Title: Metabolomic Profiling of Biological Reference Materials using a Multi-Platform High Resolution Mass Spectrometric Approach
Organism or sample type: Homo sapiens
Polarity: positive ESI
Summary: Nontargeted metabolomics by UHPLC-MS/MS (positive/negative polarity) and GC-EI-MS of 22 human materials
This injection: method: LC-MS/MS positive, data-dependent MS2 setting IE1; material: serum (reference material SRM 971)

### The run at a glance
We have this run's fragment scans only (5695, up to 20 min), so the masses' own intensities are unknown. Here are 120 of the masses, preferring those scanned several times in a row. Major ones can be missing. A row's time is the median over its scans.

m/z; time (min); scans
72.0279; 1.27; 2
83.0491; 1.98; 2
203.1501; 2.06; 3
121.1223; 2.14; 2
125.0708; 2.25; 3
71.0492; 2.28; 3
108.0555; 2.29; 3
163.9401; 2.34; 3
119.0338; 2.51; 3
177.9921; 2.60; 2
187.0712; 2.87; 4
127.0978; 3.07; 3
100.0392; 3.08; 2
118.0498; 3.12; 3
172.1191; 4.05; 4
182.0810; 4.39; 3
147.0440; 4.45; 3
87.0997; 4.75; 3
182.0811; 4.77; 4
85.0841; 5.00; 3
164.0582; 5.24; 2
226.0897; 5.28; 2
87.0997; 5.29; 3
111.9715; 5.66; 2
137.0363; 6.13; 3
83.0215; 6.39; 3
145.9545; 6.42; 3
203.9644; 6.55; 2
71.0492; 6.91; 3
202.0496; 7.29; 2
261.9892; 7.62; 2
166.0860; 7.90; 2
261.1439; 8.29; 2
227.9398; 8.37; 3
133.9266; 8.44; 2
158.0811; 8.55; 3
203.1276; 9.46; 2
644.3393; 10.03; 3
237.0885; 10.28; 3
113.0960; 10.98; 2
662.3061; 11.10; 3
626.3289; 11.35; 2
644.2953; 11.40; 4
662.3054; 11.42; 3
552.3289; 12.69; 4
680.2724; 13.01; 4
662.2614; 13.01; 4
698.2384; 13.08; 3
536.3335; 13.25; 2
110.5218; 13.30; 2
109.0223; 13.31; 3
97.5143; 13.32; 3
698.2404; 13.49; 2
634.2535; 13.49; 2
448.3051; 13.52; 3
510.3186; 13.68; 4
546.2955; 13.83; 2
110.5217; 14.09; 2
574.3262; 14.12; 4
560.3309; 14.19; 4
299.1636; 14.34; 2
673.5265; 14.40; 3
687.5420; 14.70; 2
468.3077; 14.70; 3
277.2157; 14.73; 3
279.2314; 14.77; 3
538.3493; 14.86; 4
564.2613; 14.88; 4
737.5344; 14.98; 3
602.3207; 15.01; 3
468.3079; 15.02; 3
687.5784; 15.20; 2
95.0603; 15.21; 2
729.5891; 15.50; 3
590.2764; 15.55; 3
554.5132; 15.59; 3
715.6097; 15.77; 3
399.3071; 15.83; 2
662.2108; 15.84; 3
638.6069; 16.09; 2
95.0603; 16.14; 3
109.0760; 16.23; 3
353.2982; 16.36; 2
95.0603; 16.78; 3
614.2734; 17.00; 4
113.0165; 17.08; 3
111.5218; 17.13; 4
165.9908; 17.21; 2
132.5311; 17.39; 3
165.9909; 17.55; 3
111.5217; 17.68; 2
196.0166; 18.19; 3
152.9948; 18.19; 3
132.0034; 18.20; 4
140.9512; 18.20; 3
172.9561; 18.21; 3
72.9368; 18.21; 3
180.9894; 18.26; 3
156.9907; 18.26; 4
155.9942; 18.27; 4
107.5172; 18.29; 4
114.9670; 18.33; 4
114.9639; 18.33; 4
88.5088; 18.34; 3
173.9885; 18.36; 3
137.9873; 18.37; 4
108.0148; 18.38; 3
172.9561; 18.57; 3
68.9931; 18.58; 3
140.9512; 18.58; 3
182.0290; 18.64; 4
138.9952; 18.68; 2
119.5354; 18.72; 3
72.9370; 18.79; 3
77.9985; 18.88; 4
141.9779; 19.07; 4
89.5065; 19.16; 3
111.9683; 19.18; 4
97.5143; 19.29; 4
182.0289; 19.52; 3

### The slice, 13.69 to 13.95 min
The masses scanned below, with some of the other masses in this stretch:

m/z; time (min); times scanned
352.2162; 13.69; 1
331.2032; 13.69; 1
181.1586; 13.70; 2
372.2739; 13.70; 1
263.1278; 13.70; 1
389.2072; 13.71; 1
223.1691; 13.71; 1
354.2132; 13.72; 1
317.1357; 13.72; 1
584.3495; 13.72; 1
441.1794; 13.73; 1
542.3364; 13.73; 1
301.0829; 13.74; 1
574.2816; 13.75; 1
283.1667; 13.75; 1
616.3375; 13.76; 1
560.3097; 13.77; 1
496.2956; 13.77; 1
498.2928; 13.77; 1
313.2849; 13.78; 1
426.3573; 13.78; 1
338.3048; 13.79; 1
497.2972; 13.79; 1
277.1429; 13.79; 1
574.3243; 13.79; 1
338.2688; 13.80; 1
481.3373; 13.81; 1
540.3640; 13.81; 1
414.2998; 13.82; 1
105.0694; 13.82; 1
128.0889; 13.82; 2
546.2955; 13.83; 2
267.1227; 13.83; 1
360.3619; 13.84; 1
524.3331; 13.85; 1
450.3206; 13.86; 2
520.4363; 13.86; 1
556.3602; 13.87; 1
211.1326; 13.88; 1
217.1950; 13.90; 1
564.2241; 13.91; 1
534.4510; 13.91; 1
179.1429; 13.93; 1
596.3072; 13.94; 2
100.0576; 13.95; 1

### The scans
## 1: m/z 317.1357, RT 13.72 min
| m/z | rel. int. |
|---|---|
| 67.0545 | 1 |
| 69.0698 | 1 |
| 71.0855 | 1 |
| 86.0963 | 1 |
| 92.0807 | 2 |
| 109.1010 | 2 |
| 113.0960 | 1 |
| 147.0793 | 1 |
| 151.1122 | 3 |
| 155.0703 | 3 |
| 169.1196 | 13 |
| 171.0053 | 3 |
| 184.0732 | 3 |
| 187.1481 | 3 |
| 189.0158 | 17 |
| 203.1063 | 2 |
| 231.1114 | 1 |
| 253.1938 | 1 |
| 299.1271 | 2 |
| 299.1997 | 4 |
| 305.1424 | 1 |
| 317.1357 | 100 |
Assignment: Likely formula C16H22O5 ([M+Na]+, ion C16H22NaO5+). Class: Benzene and substituted derivatives.
Ranked candidates for C16H22O5 [M+Na]+: Mono(2-ethyl-5-hydroxyhexyl)phthalate, CCC(CCC(C)O)COC(=O)c1ccccc1C(=O)O, p=43%; 2-(4-butoxybutoxycarbonyl)benzoic acid, CCCCOCCCCOC(=O)c1ccccc1C(=O)O, p=6%; other, p=51%
Annotated peaks: 317.1357: C16H22NaO5+ (precursor); 203.1063: C13H15O2+; 189.0158: C8H6NaO4+; 187.1481: C14H19+; 169.1196: C8H18NaO2+; 155.0703: C8H11O3+; 151.1122: C10H15O+; 113.0960: C7H13O+; 109.1010: C8H13+; 71.0855: C5H11+; 69.0698: C5H9+; 67.0545: C5H7+

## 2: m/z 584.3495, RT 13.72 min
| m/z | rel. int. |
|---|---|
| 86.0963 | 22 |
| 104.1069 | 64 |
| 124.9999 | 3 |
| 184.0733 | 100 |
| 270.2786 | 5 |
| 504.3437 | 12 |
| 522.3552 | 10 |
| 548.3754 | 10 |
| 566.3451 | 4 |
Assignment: Fragments with one fitting formula: 104.1069 C5H14NO+, 86.0963 C5H12N+. Formula: undetermined. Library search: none. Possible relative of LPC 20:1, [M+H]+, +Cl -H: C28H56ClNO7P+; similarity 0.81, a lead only.

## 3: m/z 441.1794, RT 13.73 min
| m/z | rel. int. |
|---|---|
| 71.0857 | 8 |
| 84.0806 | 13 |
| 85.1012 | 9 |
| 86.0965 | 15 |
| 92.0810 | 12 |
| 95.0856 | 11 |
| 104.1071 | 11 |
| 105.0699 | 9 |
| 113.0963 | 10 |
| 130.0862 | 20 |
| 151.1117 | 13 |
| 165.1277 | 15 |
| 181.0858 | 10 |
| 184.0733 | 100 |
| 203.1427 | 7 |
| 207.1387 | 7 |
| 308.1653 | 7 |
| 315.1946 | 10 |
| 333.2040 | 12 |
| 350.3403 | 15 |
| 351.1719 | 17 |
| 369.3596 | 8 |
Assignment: Fragments with one fitting formula: 165.1277 C11H17O+, 151.1117 C10H15O+, 130.0862 C6H12NO2+, 113.0963 C7H13O+, 105.0699 C8H9+, 104.1071 C5H14NO+, 95.0856 C7H11+, 86.0965 C5H12N+, 85.1012 C6H13+, 84.0806 C5H10N+, 71.0857 C5H11+. Formula candidates: C19H29N4O6S+, score 0.11. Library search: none.

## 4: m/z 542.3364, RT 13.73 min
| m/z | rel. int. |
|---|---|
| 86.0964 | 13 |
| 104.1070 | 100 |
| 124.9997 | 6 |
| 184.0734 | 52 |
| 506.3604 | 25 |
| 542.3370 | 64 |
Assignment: Mass differences fit HCl to 506.3604. Fragments with one fitting formula: 104.1070 C5H14NO+, 86.0964 C5H12N+. Formula: undetermined. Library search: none.

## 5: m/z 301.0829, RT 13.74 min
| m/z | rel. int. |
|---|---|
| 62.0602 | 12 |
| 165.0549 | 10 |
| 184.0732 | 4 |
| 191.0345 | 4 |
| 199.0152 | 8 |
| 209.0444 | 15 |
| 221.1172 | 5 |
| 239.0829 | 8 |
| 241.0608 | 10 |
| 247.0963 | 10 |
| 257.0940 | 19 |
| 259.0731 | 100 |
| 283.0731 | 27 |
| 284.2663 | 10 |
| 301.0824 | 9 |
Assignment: Best ion formula, uncertain: C15H18KO4+. This ion alone may not settle the call.
Annotated peaks: 301.0824: C15H18KO4+ (precursor); 283.0731: C15H16KO3+ loss of H2O; 259.0731: C13H16KO3+ loss of C2H2O; 257.0940: C14H18KO2+ loss of CO2; 247.0963: C14H15O4+ loss of CH3K; 239.0829: C14H16KO+ loss of CH2O3; 221.1172: C13H17O3+ loss of C2HKO; 199.0152: C10H8KO2+; 165.0549: C9H9O3+

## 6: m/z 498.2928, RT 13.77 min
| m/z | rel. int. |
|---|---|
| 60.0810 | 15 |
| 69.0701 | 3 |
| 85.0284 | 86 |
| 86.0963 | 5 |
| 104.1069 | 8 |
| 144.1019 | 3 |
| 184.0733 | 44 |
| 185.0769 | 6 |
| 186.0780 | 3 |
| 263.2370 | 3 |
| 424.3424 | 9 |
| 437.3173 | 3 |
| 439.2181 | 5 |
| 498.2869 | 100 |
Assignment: Fragments with one fitting formula: 104.1069 C5H14NO+, 86.0963 C5H12N+, 85.0284 C4H5O2+, 60.0810 C3H10N+. Formula: undetermined. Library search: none.

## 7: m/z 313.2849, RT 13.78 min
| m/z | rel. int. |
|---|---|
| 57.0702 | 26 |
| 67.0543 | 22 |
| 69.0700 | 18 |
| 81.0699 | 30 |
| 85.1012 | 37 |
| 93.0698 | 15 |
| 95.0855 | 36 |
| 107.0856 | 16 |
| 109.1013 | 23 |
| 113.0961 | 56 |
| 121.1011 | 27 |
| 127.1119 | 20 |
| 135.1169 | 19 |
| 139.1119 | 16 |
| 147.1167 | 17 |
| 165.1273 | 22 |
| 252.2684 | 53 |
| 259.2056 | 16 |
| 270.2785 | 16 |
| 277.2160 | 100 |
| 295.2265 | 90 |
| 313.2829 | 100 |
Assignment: Mass differences fit HNCO to 270.2785. Fragments with one fitting formula: 139.1119 C9H15O+, 135.1169 C10H15+, 127.1119 C8H15O+, 121.1011 C9H13+, 113.0961 C7H13O+, 109.1013 C8H13+, 107.0856 C8H11+, 95.0855 C7H11+, 93.0698 C7H9+, 85.1012 C6H13+, 81.0699 C6H9+, 69.0700 C5H9+, 67.0543 C5H7+, 57.0702 C4H9+. Formula: undetermined. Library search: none.

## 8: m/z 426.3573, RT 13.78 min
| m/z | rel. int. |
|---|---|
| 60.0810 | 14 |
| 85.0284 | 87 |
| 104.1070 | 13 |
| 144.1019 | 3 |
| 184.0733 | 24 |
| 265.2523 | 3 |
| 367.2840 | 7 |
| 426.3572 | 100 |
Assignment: acylcarnitine; CAR 18:1; C25H47NO4; [M+H]+.
Annotated peaks: 426.3572: C25H48NO4+ (precursor); 367.2840: C22H39O4+ loss of C3H9N; 104.1070: C5H14NO+; 85.0284: C4H5O2+; 60.0810: C3H10N+

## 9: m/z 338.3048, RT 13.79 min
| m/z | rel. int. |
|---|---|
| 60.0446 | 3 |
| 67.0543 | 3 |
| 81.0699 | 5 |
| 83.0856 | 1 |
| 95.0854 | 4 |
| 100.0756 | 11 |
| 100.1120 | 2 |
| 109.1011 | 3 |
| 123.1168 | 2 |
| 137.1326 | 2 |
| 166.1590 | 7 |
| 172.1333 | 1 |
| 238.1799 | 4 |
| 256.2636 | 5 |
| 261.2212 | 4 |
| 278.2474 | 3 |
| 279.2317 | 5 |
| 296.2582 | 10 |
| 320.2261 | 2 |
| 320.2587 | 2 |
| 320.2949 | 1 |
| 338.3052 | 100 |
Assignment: Best ion formula, uncertain: C21H40NO2+.
Annotated peaks: 338.3052: C21H40NO2+ (precursor); 320.2949: C21H38NO+ loss of H2O; 296.2582: C18H34NO2+ loss of C3H6; 279.2317: C18H31O2+ loss of C3H9N; 278.2474: C18H32NO+ loss of C3H8O; 261.2212: C18H29O+; 256.2636: C16H34NO+ loss of C5H6O; 238.1799: C14H24NO2+; 172.1333: C9H18NO2+; 166.1590: C11H20N+; 137.1326: C10H17+; 123.1168: C9H15+; 109.1011: C8H13+; 100.1120: C6H14N+; 100.0756: C5H10NO+; 95.0854: C7H11+; 83.0856: C6H11+; 81.0699: C6H9+; 67.0543: C5H7+; 60.0446: C2H6NO+

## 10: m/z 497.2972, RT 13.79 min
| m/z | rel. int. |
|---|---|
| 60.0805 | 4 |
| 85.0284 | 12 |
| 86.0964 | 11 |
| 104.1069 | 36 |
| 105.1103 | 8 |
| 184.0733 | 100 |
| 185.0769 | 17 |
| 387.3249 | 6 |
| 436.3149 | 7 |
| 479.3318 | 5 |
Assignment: Best ion formula, uncertain: C22H46N2O8P+. Class: Glycerophospholipids.
Annotated peaks: 184.0733: C5H15NO4P+; 104.1069: C5H14NO+; 86.0964: C5H12N+; 85.0284: C4H5O2+; 60.0805: C3H10N+

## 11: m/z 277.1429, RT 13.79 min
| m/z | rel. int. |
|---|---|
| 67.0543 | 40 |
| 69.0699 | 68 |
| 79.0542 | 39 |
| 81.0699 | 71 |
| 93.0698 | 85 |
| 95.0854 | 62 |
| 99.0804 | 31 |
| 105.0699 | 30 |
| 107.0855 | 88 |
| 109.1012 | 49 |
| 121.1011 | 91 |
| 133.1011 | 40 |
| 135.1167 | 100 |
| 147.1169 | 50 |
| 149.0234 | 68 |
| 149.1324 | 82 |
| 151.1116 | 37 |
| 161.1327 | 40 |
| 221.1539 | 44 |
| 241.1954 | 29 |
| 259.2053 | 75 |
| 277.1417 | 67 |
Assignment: The ion is C16H21O4+.
Annotated peaks: 277.1417: C16H21O4+ (precursor); 221.1539: C14H21O2+ loss of C2O2; 161.1327: C12H17+; 151.1116: C10H15O+; 149.1324: C11H17+; 149.0234: C8H5O3+; 147.1169: C11H15+; 135.1167: C10H15+; 133.1011: C10H13+; 121.1011: C9H13+; 109.1012: C8H13+; 107.0855: C8H11+; 105.0699: C8H9+; 99.0804: C6H11O+; 95.0854: C7H11+; 93.0698: C7H9+; 81.0699: C6H9+; 79.0542: C6H7+; 69.0699: C5H9+; 67.0543: C5H7+

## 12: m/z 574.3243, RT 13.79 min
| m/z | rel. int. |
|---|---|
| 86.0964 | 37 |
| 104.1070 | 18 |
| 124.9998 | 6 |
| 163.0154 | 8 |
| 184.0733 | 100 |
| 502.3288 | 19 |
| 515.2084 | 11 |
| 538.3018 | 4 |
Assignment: Best ion formula, uncertain: C26H54ClNO8P+. A better scan would help confirm this.
Annotated peaks: 502.3288: C26H49NO6P+; 104.1070: C5H14NO+; 86.0964: C5H12N+

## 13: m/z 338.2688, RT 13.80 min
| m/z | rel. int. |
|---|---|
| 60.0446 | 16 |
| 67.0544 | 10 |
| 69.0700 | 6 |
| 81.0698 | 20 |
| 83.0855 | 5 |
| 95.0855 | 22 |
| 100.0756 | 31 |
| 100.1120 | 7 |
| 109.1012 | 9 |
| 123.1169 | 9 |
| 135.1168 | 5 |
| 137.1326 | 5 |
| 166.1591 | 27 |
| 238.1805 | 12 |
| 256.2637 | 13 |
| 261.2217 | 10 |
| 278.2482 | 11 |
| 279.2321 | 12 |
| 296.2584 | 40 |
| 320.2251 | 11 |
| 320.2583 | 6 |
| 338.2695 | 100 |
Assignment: The ion is C20H36NO3+.
Annotated peaks: 338.2695: C20H36NO3+ (precursor); 320.2583: C20H34NO2+ loss of H2O; 296.2584: C18H34NO2+ loss of C2H2O; 279.2321: C18H31O2+ loss of C2H5NO; 278.2482: C18H32NO+ loss of C2H4O2; 261.2217: C18H29O+ loss of C2H7NO2; 256.2637: C16H34NO+ loss of C4H2O2; 238.1805: C14H24NO2+; 166.1591: C11H20N+; 137.1326: C10H17+; 135.1168: C10H15+; 123.1169: C9H15+; 109.1012: C8H13+; 100.1120: C6H14N+; 100.0756: C5H10NO+; 95.0855: C7H11+; 83.0855: C6H11+; 81.0698: C6H9+; 69.0700: C5H9+; 67.0544: C5H7+; 60.0446: C2H6NO+

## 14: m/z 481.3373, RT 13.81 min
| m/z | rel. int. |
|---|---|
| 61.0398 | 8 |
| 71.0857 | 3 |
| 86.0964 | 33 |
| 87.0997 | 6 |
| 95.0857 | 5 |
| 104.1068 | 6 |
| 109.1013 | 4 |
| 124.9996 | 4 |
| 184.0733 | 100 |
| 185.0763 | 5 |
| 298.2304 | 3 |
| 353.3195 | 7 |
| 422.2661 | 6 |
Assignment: Fragments with one fitting formula: 104.1068 C5H14NO+, 95.0857 C7H11+, 86.0964 C5H12N+. Formula: undetermined. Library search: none.

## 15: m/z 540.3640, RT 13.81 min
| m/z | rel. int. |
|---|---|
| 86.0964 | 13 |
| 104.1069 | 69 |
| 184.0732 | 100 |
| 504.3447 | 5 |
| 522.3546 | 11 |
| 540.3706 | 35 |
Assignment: Likely formula C26H54NO8P ([M+H]+, ion C26H55NO8P+).
Annotated peaks: 540.3706: C26H55NO8P+ (precursor); 522.3546: C26H53NO7P+ loss of H2O; 504.3447: C26H51NO6P+ loss of 2 H2O; 184.0732: C5H15NO4P+; 104.1069: C5H14NO+; 86.0964: C5H12N+

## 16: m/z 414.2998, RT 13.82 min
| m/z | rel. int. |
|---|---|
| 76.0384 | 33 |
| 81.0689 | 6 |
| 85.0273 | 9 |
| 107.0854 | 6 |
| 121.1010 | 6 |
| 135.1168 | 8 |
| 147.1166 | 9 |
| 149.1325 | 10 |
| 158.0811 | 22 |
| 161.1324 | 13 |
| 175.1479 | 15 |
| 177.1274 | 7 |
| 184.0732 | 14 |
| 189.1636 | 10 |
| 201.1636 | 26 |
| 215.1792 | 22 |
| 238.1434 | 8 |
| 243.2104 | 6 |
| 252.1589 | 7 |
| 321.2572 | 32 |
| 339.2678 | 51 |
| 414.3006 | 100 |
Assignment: The ion is C26H40NO3+. Class: Steroids and steroid derivatives.
Annotated peaks: 414.3006: C26H40NO3+ (precursor); 339.2678: C24H35O+ loss of C2H5NO2; 321.2572: C24H33+ loss of C2H7NO3; 252.1589: C14H22NO3+; 243.2104: C18H27+; 238.1434: C13H20NO3+; 215.1792: C16H23+; 201.1636: C15H21+; 189.1636: C14H21+; 177.1274: C12H17O+; 175.1479: C13H19+; 161.1324: C12H17+; 158.0811: C7H12NO3+; 149.1325: C11H17+; 147.1166: C11H15+; 135.1168: C10H15+; 121.1010: C9H13+; 107.0854: C8H11+; 81.0689: C6H9+; 76.0384: C2H6NO2+

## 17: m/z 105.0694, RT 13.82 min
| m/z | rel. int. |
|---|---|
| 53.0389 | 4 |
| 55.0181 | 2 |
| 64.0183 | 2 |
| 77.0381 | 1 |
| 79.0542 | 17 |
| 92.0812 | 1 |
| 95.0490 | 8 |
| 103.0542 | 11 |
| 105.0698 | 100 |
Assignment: The ion is C8H9+.
Annotated peaks: 105.0698: C8H9+ (precursor); 79.0542: C6H7+ loss of C2H2; 53.0389: C4H5+ loss of C4H4

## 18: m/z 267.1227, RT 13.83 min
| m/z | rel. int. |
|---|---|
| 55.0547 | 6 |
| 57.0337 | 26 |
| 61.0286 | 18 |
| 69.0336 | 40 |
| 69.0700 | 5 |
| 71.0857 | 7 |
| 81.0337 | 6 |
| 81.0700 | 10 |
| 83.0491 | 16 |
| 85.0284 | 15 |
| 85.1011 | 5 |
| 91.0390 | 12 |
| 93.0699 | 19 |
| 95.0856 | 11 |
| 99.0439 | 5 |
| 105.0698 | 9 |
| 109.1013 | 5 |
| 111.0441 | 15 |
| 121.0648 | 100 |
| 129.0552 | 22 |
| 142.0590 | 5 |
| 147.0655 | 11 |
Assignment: The ion is C14H19O5+.
Ranked candidates for C14H20O6 [M+H-H2O]+: Cc1ccc(C2OC(CO)C(O)C(C(O)CO)O2)cc1, p=6%; Cc1ccc(C2OCC(O)C(C(O)C(O)CO)O2)cc1, p=6%; other, p=88%
Annotated peaks: 147.0655: C6H11O4+; 129.0552: C6H9O3+; 121.0648: C8H9O+; 111.0441: C6H7O2+; 109.1013: C8H13+; 105.0698: C8H9+; 99.0439: C5H7O2+; 95.0856: C7H11+; 93.0699: C7H9+; 91.0390: C3H7O3+; 85.1011: C6H13+; 85.0284: C4H5O2+; 83.0491: C5H7O+; 81.0700: C6H9+; 81.0337: C5H5O+; 71.0857: C5H11+; 69.0700: C5H9+; 69.0336: C4H5O+; 61.0286: C2H5O2+; 57.0337: C3H5O+; 55.0547: C4H7+

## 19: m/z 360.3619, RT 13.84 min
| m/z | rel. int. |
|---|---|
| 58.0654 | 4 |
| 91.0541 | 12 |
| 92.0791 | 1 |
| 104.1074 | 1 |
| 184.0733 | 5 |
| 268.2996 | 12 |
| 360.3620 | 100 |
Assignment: Fragments with one fitting formula: 91.0541 C7H7+, 58.0654 C3H8N+. Formula: undetermined. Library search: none.

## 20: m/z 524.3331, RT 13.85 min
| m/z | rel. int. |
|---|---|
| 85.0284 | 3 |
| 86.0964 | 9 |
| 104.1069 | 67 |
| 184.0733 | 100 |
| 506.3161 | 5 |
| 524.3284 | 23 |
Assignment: Likely formula C25H50NO8P ([M+H]+, ion C25H51NO8P+). Class: Glycerophospholipids.
Annotated peaks: 524.3284: C25H51NO8P+ (precursor); 184.0733: C5H15NO4P+; 104.1069: C5H14NO+; 86.0964: C5H12N+

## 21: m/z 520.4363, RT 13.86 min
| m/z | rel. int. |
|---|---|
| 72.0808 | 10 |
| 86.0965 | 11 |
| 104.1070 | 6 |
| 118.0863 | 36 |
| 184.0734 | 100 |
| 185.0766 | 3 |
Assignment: Fragments with one fitting formula: 118.0863 C5H12NO2+, 104.1070 C5H14NO+, 86.0965 C5H12N+, 72.0808 C4H10N+. Formula: undetermined. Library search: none.

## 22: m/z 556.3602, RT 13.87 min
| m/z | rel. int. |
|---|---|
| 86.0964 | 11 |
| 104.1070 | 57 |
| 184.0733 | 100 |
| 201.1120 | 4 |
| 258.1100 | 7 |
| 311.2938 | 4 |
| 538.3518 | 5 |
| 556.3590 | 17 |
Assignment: A weak lead: LPC 18:0;O2, C26H54NO9P, [M+H]+.
Annotated peaks: 556.3590: C26H55NO9P+ (precursor); 538.3518: C26H53NO8P+ loss of H2O; 311.2938: C20H39O2+; 258.1100: C8H21NO6P+; 201.1120: C10H17O4+; 184.0733: C5H15NO4P+; 104.1070: C5H14NO+; 86.0964: C5H12N+

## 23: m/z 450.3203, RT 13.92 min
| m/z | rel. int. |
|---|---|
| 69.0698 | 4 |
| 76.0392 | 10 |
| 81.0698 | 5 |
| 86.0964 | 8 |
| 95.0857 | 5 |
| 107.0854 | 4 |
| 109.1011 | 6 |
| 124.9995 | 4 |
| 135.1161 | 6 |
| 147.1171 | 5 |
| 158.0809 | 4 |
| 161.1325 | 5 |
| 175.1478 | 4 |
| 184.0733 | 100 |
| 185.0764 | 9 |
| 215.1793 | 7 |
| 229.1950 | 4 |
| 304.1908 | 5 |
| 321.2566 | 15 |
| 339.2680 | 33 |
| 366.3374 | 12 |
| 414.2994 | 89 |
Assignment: Mass differences fit 2 H2O to 414.2994. Formula candidates: C26H44NO5+, score 0.88. Under C26H44NO5+: peaks explained: 414.2994 C26H40NO3+, 366.3374 C23H44NO2+, 339.2680 C24H35O+, 321.2566 C24H33+, 304.1908 C18H26NO3+, 229.1950 C17H25+, 215.1793 C16H23+, 175.1478 C13H19+, 161.1325 C12H17+, 158.0809 C7H12NO3+, 147.1171 C11H15+, 135.1161 C10H15+, 109.1011 C8H13+, 107.0854 C8H11+, 95.0857 C7H11+, 86.0964 C5H12N+, 81.0698 C6H9+, 76.0392 C2H6NO2+. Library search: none. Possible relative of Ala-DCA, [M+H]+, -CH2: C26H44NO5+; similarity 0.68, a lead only.

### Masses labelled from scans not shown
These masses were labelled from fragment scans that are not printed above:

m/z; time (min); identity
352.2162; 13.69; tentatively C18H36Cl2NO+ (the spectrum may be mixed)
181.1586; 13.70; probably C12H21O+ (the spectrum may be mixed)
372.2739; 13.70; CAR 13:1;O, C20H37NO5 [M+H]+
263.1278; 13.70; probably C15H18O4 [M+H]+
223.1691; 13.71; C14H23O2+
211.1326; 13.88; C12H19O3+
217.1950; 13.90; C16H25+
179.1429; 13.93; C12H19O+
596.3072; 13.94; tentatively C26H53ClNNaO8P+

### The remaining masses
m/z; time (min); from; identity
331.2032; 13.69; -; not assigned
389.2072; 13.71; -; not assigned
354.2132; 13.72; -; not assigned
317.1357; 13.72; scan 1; probably C16H22O5 [M+Na]+
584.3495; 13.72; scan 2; not assigned
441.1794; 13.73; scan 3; not assigned
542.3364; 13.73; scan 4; not assigned
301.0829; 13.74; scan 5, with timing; probably [M+K]+ of the molecule that gives 263.1278 (C15H18O4)
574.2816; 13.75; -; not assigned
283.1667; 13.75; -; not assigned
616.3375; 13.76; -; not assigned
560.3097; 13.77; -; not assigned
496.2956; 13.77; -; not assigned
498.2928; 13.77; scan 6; not assigned
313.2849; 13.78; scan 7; not assigned
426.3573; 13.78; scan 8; CAR 18:1, C25H47NO4 [M+H]+
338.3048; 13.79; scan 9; tentatively C21H40NO2+
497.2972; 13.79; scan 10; tentatively C22H46N2O8P+
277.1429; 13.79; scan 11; C16H21O4+
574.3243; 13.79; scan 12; tentatively C26H54ClNO8P+
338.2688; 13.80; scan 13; C20H36NO3+
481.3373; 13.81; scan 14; not assigned
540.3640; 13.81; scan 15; probably C26H54NO8P [M+H]+
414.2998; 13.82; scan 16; C26H40NO3+
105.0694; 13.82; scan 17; C8H9+
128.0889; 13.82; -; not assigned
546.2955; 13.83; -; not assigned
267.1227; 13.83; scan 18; C14H19O5+
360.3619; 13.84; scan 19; not assigned
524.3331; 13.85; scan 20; probably C25H50NO8P [M+H]+
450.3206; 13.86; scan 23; not assigned
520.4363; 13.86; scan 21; not assigned
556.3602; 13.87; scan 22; tentatively LPC 18:0;O2, C26H54NO9P [M+H]+
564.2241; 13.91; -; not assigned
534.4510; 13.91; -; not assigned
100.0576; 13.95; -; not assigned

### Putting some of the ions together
- At 13.70 min, 2 masses probably come from one molecule, C15H18O4: 263.1278 [M+H]+ and 301.0829 [M+K]+.